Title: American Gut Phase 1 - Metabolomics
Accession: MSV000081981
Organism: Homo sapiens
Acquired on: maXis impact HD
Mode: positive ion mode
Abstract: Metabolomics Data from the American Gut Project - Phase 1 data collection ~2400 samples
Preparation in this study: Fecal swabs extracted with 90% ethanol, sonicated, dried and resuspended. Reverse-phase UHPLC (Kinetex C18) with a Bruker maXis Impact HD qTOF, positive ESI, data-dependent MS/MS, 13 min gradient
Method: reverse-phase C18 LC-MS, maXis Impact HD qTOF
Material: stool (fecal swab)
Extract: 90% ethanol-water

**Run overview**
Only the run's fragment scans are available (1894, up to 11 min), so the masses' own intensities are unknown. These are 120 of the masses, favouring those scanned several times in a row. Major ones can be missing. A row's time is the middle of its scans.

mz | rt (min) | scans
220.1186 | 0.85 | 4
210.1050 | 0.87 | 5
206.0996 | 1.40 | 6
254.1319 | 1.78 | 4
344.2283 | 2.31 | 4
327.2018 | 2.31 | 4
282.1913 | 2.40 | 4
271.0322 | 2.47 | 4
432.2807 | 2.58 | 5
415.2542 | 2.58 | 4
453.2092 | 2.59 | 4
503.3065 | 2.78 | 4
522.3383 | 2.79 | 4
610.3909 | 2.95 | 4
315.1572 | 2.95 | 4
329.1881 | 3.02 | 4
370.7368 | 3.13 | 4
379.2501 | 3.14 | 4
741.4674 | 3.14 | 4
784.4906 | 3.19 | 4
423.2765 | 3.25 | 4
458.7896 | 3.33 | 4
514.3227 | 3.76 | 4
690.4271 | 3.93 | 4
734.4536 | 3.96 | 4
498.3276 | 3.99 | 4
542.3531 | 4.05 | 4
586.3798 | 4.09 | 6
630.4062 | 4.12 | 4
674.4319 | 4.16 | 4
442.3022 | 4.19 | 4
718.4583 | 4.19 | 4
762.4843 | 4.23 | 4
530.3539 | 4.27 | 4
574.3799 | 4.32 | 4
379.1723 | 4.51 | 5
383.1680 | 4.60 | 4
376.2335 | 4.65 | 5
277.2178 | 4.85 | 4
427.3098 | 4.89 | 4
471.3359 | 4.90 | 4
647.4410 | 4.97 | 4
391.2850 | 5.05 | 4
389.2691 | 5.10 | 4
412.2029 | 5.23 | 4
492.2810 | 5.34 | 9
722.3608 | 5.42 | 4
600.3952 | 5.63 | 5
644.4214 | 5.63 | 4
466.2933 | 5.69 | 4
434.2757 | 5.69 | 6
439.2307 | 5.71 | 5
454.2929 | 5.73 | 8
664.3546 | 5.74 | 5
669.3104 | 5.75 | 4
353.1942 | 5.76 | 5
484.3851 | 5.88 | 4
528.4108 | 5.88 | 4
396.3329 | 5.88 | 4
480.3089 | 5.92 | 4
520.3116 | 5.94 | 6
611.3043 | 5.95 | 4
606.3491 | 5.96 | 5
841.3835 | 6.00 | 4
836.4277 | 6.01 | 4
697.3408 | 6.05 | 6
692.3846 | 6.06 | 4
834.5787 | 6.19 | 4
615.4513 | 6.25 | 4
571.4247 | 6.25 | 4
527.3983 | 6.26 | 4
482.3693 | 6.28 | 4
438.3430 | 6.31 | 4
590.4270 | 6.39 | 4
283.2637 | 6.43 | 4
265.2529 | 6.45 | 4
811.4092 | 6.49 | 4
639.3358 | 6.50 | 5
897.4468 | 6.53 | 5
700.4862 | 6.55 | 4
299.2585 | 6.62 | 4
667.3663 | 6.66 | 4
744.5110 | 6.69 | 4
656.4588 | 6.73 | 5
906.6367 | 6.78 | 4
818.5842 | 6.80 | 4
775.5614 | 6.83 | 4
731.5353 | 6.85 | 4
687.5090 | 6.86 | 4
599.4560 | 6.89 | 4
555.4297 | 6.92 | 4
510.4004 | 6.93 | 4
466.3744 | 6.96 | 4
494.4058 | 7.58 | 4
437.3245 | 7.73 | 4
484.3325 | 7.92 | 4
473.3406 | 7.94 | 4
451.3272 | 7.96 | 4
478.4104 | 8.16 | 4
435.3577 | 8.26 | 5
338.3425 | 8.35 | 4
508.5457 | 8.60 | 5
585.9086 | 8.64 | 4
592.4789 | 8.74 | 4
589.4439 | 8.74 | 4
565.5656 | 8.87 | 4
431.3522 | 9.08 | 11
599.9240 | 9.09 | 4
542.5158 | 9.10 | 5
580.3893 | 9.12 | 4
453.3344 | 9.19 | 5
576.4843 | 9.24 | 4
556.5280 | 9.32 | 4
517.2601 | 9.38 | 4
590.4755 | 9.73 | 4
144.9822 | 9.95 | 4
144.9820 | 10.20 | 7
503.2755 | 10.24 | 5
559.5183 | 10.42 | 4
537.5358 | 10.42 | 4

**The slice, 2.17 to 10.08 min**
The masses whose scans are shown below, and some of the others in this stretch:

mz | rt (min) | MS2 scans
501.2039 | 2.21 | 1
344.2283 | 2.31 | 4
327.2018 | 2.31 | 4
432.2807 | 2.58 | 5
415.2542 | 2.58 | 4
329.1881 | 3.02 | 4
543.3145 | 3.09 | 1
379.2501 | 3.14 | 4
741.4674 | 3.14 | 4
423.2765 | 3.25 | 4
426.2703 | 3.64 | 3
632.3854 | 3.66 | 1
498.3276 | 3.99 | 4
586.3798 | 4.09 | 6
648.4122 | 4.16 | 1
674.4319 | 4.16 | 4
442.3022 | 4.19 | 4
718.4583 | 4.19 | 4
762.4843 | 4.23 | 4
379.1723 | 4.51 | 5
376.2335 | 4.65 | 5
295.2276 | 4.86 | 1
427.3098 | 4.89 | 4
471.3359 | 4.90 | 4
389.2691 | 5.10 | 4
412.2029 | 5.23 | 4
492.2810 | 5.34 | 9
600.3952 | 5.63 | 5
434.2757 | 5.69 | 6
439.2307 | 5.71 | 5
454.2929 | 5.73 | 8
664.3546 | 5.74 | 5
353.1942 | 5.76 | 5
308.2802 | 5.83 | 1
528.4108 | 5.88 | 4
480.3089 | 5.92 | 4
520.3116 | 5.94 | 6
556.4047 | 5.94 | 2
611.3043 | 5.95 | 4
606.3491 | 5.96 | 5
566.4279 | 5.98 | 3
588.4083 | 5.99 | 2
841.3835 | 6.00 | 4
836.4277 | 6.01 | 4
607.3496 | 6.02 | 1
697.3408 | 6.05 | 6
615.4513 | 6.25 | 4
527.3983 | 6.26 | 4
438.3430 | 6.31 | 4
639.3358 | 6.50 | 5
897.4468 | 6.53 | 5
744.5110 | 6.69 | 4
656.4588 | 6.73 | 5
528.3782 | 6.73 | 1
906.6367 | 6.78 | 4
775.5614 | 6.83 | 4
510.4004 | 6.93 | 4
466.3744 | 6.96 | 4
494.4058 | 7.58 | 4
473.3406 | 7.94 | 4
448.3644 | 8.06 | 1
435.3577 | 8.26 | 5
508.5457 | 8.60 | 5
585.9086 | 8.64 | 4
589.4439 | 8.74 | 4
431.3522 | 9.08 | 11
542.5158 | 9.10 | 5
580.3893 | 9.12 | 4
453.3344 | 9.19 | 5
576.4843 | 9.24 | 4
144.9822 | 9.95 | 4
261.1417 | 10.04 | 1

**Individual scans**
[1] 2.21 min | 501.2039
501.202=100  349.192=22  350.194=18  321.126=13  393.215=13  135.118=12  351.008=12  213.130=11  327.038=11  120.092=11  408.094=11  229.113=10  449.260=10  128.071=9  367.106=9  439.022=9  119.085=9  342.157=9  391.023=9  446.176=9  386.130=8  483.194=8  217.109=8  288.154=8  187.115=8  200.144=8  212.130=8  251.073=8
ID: Precursor loses H2O to 483.194. By mass alone: 128.071 C6H10NO2+, 119.085 C9H11+. No confident formula. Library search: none.

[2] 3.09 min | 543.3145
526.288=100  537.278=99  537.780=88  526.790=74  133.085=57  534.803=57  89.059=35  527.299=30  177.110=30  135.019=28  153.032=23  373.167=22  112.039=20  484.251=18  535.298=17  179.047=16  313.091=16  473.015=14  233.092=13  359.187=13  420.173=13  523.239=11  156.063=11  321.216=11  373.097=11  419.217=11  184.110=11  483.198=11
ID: Precursor loses NH3 to 526.288. By mass alone: 112.039 C5H6NO2+, 89.059 C4H9O2+. Commonly read as 89.059 (polyethylene glycol unit), though other structures fit. No confident formula. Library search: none.

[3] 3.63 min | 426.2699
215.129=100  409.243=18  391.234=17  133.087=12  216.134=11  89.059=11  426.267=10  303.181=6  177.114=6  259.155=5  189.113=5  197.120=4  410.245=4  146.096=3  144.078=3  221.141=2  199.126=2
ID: C19H40NO9+; most likely C19H36O9 as [M+NH4]+. No structure assigned.
Peaks:
89.059 = C4H9O2+
215.129 = C11H19O4+
391.234 = C19H35O8+
409.243 = C19H37O9+
426.267 = C19H40NO9+ precursor
Ranked candidates for C19H36O9 [M+NH4]+:
O=C(O)CCCCCCCC(=O)OCCOCCOCCOCCOCCO (in silico), p=19%
none of these, p=81%

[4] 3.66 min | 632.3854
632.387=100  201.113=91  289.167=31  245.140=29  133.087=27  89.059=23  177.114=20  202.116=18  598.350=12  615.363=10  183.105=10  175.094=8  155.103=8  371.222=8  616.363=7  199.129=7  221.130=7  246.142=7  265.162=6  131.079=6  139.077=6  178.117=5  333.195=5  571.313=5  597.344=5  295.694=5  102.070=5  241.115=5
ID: The ion is C28H58NO14+.
Peaks:
89.059 = C4H9O2+
201.113 = C10H17O4+
245.140 = C15H19NO2+•
289.167 = C17H23NO3+•
597.344 = C28H53O13+
632.387 = C28H58NO14+ precursor

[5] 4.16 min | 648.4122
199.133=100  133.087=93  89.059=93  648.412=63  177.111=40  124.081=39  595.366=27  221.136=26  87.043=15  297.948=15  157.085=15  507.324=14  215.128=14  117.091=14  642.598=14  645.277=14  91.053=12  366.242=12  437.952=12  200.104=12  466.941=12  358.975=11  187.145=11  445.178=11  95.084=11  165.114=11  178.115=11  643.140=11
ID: By mass alone: 91.053 C7H7+, 89.059 C4H9O2+, 87.043 C4H7O2+. Commonly read as 89.059 (polyethylene glycol unit), though other structures fit. No confident formula. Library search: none.

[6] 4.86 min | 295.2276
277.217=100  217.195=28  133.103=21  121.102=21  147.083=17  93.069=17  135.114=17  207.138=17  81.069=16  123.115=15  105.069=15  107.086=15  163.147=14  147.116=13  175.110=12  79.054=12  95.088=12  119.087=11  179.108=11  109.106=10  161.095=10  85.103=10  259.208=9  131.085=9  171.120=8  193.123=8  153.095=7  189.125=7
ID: Level 3: related to the [M+H]+ ion of 4-hydroxy-6-[2-(2-methyl-1,2,4a,5,6,7,8,8a-octahydronaphthalen-1-yl)ethyl]oxan-2-one, CC1C=CC2CCCCC2C1CCC1CC(O)CC(=O)O1, with +H2 (+2.0157 Da). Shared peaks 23, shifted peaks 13. That gives C18H30O3 ([M+H]+). Suggests two more hydrogens (a reduced form). The link is tentative.
Peaks:
79.054 = C6H7+
81.069 = C6H9+
93.069 = C7H9+
105.069 = C8H9+
107.086 = C8H11+
121.102 = C9H13+
131.085 = C10H11+
147.116 = C11H15+
161.095 = C11H13O+
163.147 = C12H19+
193.123 = C12H17O2+
207.138 = C13H19O2+
217.195 = C16H25+
277.217 = C18H29O2+

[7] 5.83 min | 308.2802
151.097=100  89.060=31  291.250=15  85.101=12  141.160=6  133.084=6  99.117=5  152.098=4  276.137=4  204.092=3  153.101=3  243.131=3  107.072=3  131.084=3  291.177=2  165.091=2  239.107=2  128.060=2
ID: The ion is C16H38NO4+. This ion alone may not settle the call.
Peaks:
85.101 = C6H13+
99.117 = C7H15+
151.097 = C6H15O4+

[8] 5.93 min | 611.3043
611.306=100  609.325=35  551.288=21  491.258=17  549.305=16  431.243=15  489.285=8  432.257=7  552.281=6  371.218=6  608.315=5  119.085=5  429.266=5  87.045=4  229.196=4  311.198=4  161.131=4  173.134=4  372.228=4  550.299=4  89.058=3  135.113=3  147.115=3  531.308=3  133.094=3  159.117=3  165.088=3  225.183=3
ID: Ion formula probably C29H48NaO12+. A better scan would help confirm this.

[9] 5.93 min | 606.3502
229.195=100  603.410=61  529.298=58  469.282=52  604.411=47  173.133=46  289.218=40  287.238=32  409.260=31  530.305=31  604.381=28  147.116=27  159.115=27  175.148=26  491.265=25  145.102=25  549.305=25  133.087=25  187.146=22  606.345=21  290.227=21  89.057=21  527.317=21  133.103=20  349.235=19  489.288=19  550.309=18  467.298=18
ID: Ion formula probably C29H52NO12+. A better scan would help confirm this.

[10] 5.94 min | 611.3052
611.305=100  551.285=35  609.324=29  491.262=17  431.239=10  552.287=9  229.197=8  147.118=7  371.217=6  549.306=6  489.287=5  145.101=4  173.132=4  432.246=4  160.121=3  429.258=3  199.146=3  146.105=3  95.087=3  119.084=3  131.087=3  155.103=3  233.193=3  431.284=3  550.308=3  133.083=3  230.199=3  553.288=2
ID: Ion formula probably C29H48NaO12+. A better scan would help confirm this.
Peaks:
145.101 = C11H13+
155.103 = C7H16NaO2+
173.132 = C13H17+
371.217 = C21H32NaO4+
429.258 = C24H38NaO5+
431.239 = C23H36NaO6+
432.246 = C23H37NaO6+•
549.306 = C28H46NaO9+
611.305 = C29H48NaO12+ precursor

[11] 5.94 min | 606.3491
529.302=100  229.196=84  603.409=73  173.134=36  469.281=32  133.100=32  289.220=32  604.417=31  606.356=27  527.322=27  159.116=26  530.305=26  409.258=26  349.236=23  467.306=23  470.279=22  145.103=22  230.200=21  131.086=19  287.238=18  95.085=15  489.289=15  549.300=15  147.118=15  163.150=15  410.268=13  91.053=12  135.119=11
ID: Ion formula probably C29H52NO12+. A better scan would help confirm this.

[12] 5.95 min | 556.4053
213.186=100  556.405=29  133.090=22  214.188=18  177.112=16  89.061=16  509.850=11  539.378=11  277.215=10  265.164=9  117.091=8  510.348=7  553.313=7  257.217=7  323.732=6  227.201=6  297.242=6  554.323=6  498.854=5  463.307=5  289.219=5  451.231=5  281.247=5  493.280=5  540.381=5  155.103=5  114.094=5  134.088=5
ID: The ion is C27H58NO10+. A better scan would help confirm this.

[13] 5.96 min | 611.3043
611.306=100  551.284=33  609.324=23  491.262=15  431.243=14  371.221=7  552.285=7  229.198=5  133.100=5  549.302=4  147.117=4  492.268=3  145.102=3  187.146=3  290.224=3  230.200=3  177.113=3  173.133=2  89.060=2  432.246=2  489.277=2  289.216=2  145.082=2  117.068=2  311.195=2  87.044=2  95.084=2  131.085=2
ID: Ion formula probably C29H48NaO12+. A better scan would help confirm this.

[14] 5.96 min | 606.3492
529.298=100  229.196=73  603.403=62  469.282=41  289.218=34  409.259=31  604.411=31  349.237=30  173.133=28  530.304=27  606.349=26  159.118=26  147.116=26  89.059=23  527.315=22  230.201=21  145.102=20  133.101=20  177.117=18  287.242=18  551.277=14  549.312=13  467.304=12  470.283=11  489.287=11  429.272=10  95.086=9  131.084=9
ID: Ion formula probably C29H52NO12+. A better scan would help confirm this.

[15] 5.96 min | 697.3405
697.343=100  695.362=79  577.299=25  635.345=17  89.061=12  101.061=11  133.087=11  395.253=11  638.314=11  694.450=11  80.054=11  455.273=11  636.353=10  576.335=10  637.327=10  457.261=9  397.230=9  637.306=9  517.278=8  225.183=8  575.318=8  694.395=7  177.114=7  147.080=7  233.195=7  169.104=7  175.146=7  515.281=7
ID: Ion formula probably C33H54NaO14+. A better scan would help confirm this.

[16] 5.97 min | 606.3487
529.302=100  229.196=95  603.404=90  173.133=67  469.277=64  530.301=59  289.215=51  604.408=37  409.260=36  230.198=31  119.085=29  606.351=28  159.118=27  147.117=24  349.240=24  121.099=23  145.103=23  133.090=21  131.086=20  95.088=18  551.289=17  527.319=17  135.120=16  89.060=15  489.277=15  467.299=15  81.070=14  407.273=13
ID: Ion formula probably C29H52NO12+. A better scan would help confirm this.
Peaks:
81.070 = C6H9+
89.060 = C4H9O2+
119.085 = C9H11+
147.117 = C11H15+
173.133 = C13H17+
229.196 = C17H25+
289.215 = C19H29O2+
467.299 = C26H43O7+
469.277 = C25H41O8+
527.319 = C28H47O9+
529.302 = C27H45O10+
606.351 = C29H52NO12+ precursor

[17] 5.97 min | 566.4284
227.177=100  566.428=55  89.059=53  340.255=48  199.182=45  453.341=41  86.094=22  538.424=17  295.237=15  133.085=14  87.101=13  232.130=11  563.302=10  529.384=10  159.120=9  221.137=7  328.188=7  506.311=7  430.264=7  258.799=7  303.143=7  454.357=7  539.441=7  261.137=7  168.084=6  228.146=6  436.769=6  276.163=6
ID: Ion formula probably C30H56N5O5+.

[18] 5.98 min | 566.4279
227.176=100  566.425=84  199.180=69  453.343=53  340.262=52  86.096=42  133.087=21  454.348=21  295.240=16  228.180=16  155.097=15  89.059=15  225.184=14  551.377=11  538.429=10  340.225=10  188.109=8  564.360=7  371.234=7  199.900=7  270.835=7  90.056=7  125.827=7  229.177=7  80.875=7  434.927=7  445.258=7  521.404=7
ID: C30H56N5O5+; most likely C30H55N5O5 as [M+H]+. No structure assigned. Class: Carboxylic acids and derivatives.
Peaks:
86.096 = C5H12N+
199.180 = C11H23N2O+
225.184 = C14H25O2+
453.343 = C24H45N4O4+
521.404 = C29H53N4O4+
538.429 = C29H56N5O4+
566.425 = C30H56N5O5+ precursor
Ranked candidates for C30H55N5O5 [M+H]+:
CC(C)CC1NC(=O)C(CC(C)C)NC(=O)C(CC(C)C)NC(=O)C(CC(C)C)NC(=O)C(CC(C)C)NC1=O, p=15%
Viscumamide, CCC(C)C1NC(=O)C(CC(C)C)NC(=O)C(C(C)CC)NC(=O)C(CC(C)C)NC(=O)C(CC(C)C)NC1=O, p=14%
Clavatustide C, CCC(C)C1NC(=O)C(CC(C)C)NC(=O)C(CC(C)C)NC(=O)C(CC(C)C)NC(=O)C(C(C)CC)NC1=O, p=9%
Cyclo-(L-Ile-Leu-Leu-Leu-Leu), CCC(C)C1NC(=O)C(CC(C)C)NC(=O)C(CC(C)C)NC(=O)C(CC(C)C)NC(=O)C(CC(C)C)NC1=O, p=8%
none of these, p=54%

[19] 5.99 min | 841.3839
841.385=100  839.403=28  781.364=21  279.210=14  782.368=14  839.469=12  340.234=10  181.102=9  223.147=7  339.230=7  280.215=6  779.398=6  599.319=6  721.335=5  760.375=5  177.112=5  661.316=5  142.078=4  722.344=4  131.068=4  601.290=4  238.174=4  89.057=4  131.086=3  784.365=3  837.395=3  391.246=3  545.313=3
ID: Ion formula probably C39H62NaO18+. This ion alone may not settle the call.
Peaks:
131.086 = C10H11+
223.147 = C17H19+
279.210 = C21H27+
599.319 = C32H48NaO9+
661.316 = C33H50NaO12+
721.335 = C35H54NaO14+
722.344 = C35H55NaO14+•
841.385 = C39H62NaO18+ precursor

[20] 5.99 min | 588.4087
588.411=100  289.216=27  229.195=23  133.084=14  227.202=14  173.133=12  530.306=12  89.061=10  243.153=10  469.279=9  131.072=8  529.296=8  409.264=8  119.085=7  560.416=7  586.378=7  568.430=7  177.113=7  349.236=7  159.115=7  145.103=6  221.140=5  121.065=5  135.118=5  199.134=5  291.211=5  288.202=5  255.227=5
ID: Appears at about the same time as scan 18, and together they fit one molecule, C30H55N5O5, as [M+H]+ there and [M+Na]+ here. So this ion is probably C30H55N5NaO5+.
Peaks:
119.085 = C9H11+
121.065 = C8H9O+
131.072 = C9H9N+•
173.133 = C13H17+
199.134 = C12H18NNa+•
229.195 = C17H25+
289.216 = C19H29O2+
291.211 = C22H27+
560.416 = C29H55N5NaO4+
588.411 = C30H55N5NaO5+ precursor

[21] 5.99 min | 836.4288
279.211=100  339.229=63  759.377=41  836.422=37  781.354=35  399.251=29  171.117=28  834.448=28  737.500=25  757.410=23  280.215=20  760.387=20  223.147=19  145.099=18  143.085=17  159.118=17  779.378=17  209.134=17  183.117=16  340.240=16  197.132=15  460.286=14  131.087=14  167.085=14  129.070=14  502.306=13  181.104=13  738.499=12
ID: Ion formula probably C39H66NO18+. A better scan would help confirm this.
Peaks:
129.070 = C10H9+
143.085 = C11H11+
167.085 = C13H11+
171.117 = C13H15+
183.117 = C14H15+
197.132 = C15H17+
223.147 = C17H19+
279.211 = C21H27+
340.240 = C23H32O2+•
399.251 = C25H35O4+
757.410 = C34H63NO17+•
759.377 = C37H59O16+
760.387 = C37H60O16+•
836.422 = C39H66NO18+ precursor

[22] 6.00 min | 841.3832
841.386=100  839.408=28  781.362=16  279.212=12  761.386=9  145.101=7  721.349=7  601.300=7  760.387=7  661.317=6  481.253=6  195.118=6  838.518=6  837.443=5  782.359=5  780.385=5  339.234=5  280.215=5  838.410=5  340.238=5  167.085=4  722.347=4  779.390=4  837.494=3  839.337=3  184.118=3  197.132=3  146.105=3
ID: Ion formula probably C39H62NaO18+. This ion alone may not settle the call.
Peaks:
145.101 = C11H13+
167.085 = C13H11+
197.132 = C15H17+
279.212 = C21H27+
481.253 = C27H38NaO6+
661.317 = C33H50NaO12+
780.385 = C38H61NaO15+•
841.386 = C39H62NaO18+ precursor

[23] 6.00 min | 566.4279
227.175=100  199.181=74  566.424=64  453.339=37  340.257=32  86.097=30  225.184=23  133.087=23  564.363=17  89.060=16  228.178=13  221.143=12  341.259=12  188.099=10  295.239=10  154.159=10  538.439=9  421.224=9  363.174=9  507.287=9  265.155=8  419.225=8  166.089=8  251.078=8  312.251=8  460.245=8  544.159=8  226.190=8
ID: C30H56N5O5+; most likely C30H55N5O5 as [M+H]+. No structure assigned. Class: Carboxylic acids and derivatives.
Peaks:
86.097 = C5H12N+
154.159 = C10H20N+
199.181 = C11H23N2O+
225.184 = C14H25O2+
227.175 = C12H23N2O2+
251.078 = C10H11N4O4+
265.155 = C14H21N2O3+
295.239 = C17H31N2O2+
566.424 = C30H56N5O5+ precursor
Ranked candidates for C30H55N5O5 [M+H]+:
Viscumamide, CCC(C)C1NC(=O)C(CC(C)C)NC(=O)C(C(C)CC)NC(=O)C(CC(C)C)NC(=O)C(CC(C)C)NC1=O, p=15%
CC(C)CC1NC(=O)C(CC(C)C)NC(=O)C(CC(C)C)NC(=O)C(CC(C)C)NC(=O)C(CC(C)C)NC1=O, p=13%
Clavatustide C, CCC(C)C1NC(=O)C(CC(C)C)NC(=O)C(CC(C)C)NC(=O)C(CC(C)C)NC(=O)C(C(C)CC)NC1=O, p=12%
Cyclo-(L-Ile-Leu-Leu-Leu-Leu), CCC(C)C1NC(=O)C(CC(C)C)NC(=O)C(CC(C)C)NC(=O)C(CC(C)C)NC(=O)C(CC(C)C)NC1=O, p=10%
none of these, p=50%

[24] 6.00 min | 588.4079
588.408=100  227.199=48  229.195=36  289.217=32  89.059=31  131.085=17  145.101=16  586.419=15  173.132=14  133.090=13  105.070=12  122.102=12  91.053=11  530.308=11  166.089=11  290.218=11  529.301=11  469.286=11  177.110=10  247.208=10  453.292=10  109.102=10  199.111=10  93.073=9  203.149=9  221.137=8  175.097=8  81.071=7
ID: Elutes with scan 18, and together they fit one molecule, C30H55N5O5, as [M+H]+ there and [M+Na]+ here. The ion is then C30H55N5NaO5+.
Peaks:
105.070 = C8H9+
109.102 = C8H13+
131.085 = C10H11+
145.101 = C11H13+
173.132 = C13H17+
199.111 = C14H15O+
203.149 = C8H19N4O2+
229.195 = C17H25+
289.217 = C19H29O2+
588.408 = C30H55N5NaO5+ precursor

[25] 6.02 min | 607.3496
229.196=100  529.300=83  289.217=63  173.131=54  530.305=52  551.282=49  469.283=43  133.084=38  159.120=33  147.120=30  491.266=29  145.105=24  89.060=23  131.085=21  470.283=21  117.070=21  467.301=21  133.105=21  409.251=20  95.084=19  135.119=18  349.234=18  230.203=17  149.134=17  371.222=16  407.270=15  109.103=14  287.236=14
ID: Ion formula probably C29H52NO12+. The selected precursor is its M+1 isotope peak.

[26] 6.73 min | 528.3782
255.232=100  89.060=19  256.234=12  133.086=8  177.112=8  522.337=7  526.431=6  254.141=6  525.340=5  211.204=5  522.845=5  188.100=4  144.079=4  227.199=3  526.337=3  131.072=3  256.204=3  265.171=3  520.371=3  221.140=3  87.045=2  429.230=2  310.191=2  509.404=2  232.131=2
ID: By mass alone: 89.060 C4H9O2+. Commonly read as 89.060 (polyethylene glycol unit), though other structures fit. No confident formula. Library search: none.

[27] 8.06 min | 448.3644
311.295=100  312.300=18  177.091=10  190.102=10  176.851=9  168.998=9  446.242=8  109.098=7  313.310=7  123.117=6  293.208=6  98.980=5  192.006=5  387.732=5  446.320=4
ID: Ion formula probably C24H50NO6+. This ion alone may not settle the call.
Peaks:
123.117 = C9H15+
177.091 = C11H13O2+
311.295 = C20H39O2+
313.310 = C20H41O2+

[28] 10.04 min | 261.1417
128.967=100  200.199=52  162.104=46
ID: Ion formula probably C15H21N2S+.

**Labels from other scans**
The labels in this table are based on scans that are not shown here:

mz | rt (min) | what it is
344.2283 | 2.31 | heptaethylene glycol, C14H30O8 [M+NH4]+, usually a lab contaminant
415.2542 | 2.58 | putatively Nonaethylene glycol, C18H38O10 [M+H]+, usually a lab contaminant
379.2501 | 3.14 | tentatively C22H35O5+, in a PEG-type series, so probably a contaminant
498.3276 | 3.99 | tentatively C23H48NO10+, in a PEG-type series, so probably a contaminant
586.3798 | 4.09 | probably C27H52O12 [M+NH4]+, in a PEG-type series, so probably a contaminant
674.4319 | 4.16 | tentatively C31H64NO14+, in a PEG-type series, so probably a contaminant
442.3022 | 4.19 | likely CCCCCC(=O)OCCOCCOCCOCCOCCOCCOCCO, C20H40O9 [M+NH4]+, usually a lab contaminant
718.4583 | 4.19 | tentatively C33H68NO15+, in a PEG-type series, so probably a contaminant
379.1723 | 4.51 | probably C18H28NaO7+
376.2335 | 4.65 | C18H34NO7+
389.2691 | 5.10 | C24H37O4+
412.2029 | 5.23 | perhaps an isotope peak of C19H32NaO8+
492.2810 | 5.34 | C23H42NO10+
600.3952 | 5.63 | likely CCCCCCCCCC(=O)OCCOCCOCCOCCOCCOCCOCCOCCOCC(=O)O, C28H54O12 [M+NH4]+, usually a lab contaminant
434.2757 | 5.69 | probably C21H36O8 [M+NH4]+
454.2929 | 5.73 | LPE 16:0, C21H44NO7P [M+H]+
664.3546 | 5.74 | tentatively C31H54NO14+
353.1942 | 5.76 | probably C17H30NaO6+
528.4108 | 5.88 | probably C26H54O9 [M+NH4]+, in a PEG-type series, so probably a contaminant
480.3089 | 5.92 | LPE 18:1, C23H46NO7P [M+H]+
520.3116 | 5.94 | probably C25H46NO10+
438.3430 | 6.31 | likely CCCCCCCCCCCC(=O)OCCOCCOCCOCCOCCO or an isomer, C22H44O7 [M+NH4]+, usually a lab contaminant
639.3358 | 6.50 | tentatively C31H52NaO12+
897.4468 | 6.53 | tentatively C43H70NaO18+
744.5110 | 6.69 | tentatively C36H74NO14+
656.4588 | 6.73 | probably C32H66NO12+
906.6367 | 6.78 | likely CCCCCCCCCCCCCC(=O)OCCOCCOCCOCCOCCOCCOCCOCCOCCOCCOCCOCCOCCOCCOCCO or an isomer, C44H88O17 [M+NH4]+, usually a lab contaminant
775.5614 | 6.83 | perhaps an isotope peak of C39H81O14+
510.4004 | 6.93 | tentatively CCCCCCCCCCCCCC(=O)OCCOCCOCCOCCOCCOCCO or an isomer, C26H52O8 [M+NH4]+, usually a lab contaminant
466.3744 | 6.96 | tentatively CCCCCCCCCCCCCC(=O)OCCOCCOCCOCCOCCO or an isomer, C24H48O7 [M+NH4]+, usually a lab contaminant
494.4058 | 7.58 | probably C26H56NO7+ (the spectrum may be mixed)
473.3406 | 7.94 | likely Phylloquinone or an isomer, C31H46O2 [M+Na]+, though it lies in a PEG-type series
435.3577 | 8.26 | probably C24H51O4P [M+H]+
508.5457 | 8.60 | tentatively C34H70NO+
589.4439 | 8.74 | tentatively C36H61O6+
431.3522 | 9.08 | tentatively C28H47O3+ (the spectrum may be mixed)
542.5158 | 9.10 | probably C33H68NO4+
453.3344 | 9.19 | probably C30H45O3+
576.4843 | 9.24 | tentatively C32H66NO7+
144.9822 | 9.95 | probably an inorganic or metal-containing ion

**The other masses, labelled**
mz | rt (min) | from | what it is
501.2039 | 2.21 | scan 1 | not assigned
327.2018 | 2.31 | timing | probably [M+H]+ of the molecule that gives 344.2283 (heptaethylene glycol), usually a lab contaminant
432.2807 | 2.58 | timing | probably [M+NH4]+ of the molecule that gives 415.2542 (putatively Nonaethylene glycol), usually a lab contaminant
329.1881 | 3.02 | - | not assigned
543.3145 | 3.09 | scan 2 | not assigned
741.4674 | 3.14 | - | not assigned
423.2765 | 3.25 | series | likely an ethoxylated polymer, one of a series with steps of C2H4O
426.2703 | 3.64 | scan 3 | probably C19H36O9 [M+NH4]+
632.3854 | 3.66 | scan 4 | C28H58NO14+
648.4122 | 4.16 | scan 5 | not assigned
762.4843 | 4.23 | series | likely an ethoxylated polymer, one of a series with steps of C2H4O
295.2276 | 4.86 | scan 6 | probably C18H30O3 [M+H]+
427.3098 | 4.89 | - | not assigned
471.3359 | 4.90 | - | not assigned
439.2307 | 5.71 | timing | probably [M+Na]+ of the molecule that gives 434.2757 (C21H36O8)
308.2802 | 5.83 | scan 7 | probably C16H38NO4+, in a PEG-type series, so probably a contaminant
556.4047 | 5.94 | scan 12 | probably C27H58NO10+
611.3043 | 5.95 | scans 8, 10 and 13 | tentatively C29H48NaO12+
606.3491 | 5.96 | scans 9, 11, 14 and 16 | tentatively C29H52NO12+
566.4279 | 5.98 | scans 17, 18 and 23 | probably C30H55N5O5 [M+H]+
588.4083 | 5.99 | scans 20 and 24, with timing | probably [M+Na]+ of the molecule that gives 566.4279 (C30H55N5O5)
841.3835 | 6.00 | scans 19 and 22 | tentatively C39H62NaO18+
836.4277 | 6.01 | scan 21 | tentatively C39H66NO18+
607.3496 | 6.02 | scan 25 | perhaps an isotope peak of C29H52NO12+
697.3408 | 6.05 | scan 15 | tentatively C33H54NaO14+
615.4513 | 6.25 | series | likely an ethoxylated polymer, one of a series with steps of C2H4O
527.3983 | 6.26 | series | likely an ethoxylated polymer, one of a series with steps of C2H4O
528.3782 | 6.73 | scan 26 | not assigned
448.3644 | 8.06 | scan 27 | tentatively C24H50NO6+
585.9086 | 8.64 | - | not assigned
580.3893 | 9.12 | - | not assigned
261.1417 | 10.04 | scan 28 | tentatively C15H21N2S+

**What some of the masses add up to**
- At 2.31 min, 2 masses probably come from one molecule, heptaethylene glycol (C14H30O8), usually a lab contaminant: 344.2283 [M+NH4]+ and 327.2018 [M+H]+.
- At 2.58 min, 2 masses probably come from one molecule, putatively Nonaethylene glycol (C18H38O10), usually a lab contaminant: 415.2542 [M+H]+ and 432.2807 [M+NH4]+.
- At 5.69 min, 2 masses probably come from one molecule, C21H36O8: 434.2757 [M+NH4]+ and 439.2307 [M+Na]+.
- At 5.98 min, 2 masses probably come from one molecule, C30H55N5O5: 566.4279 [M+H]+ and 588.4083 [M+Na]+.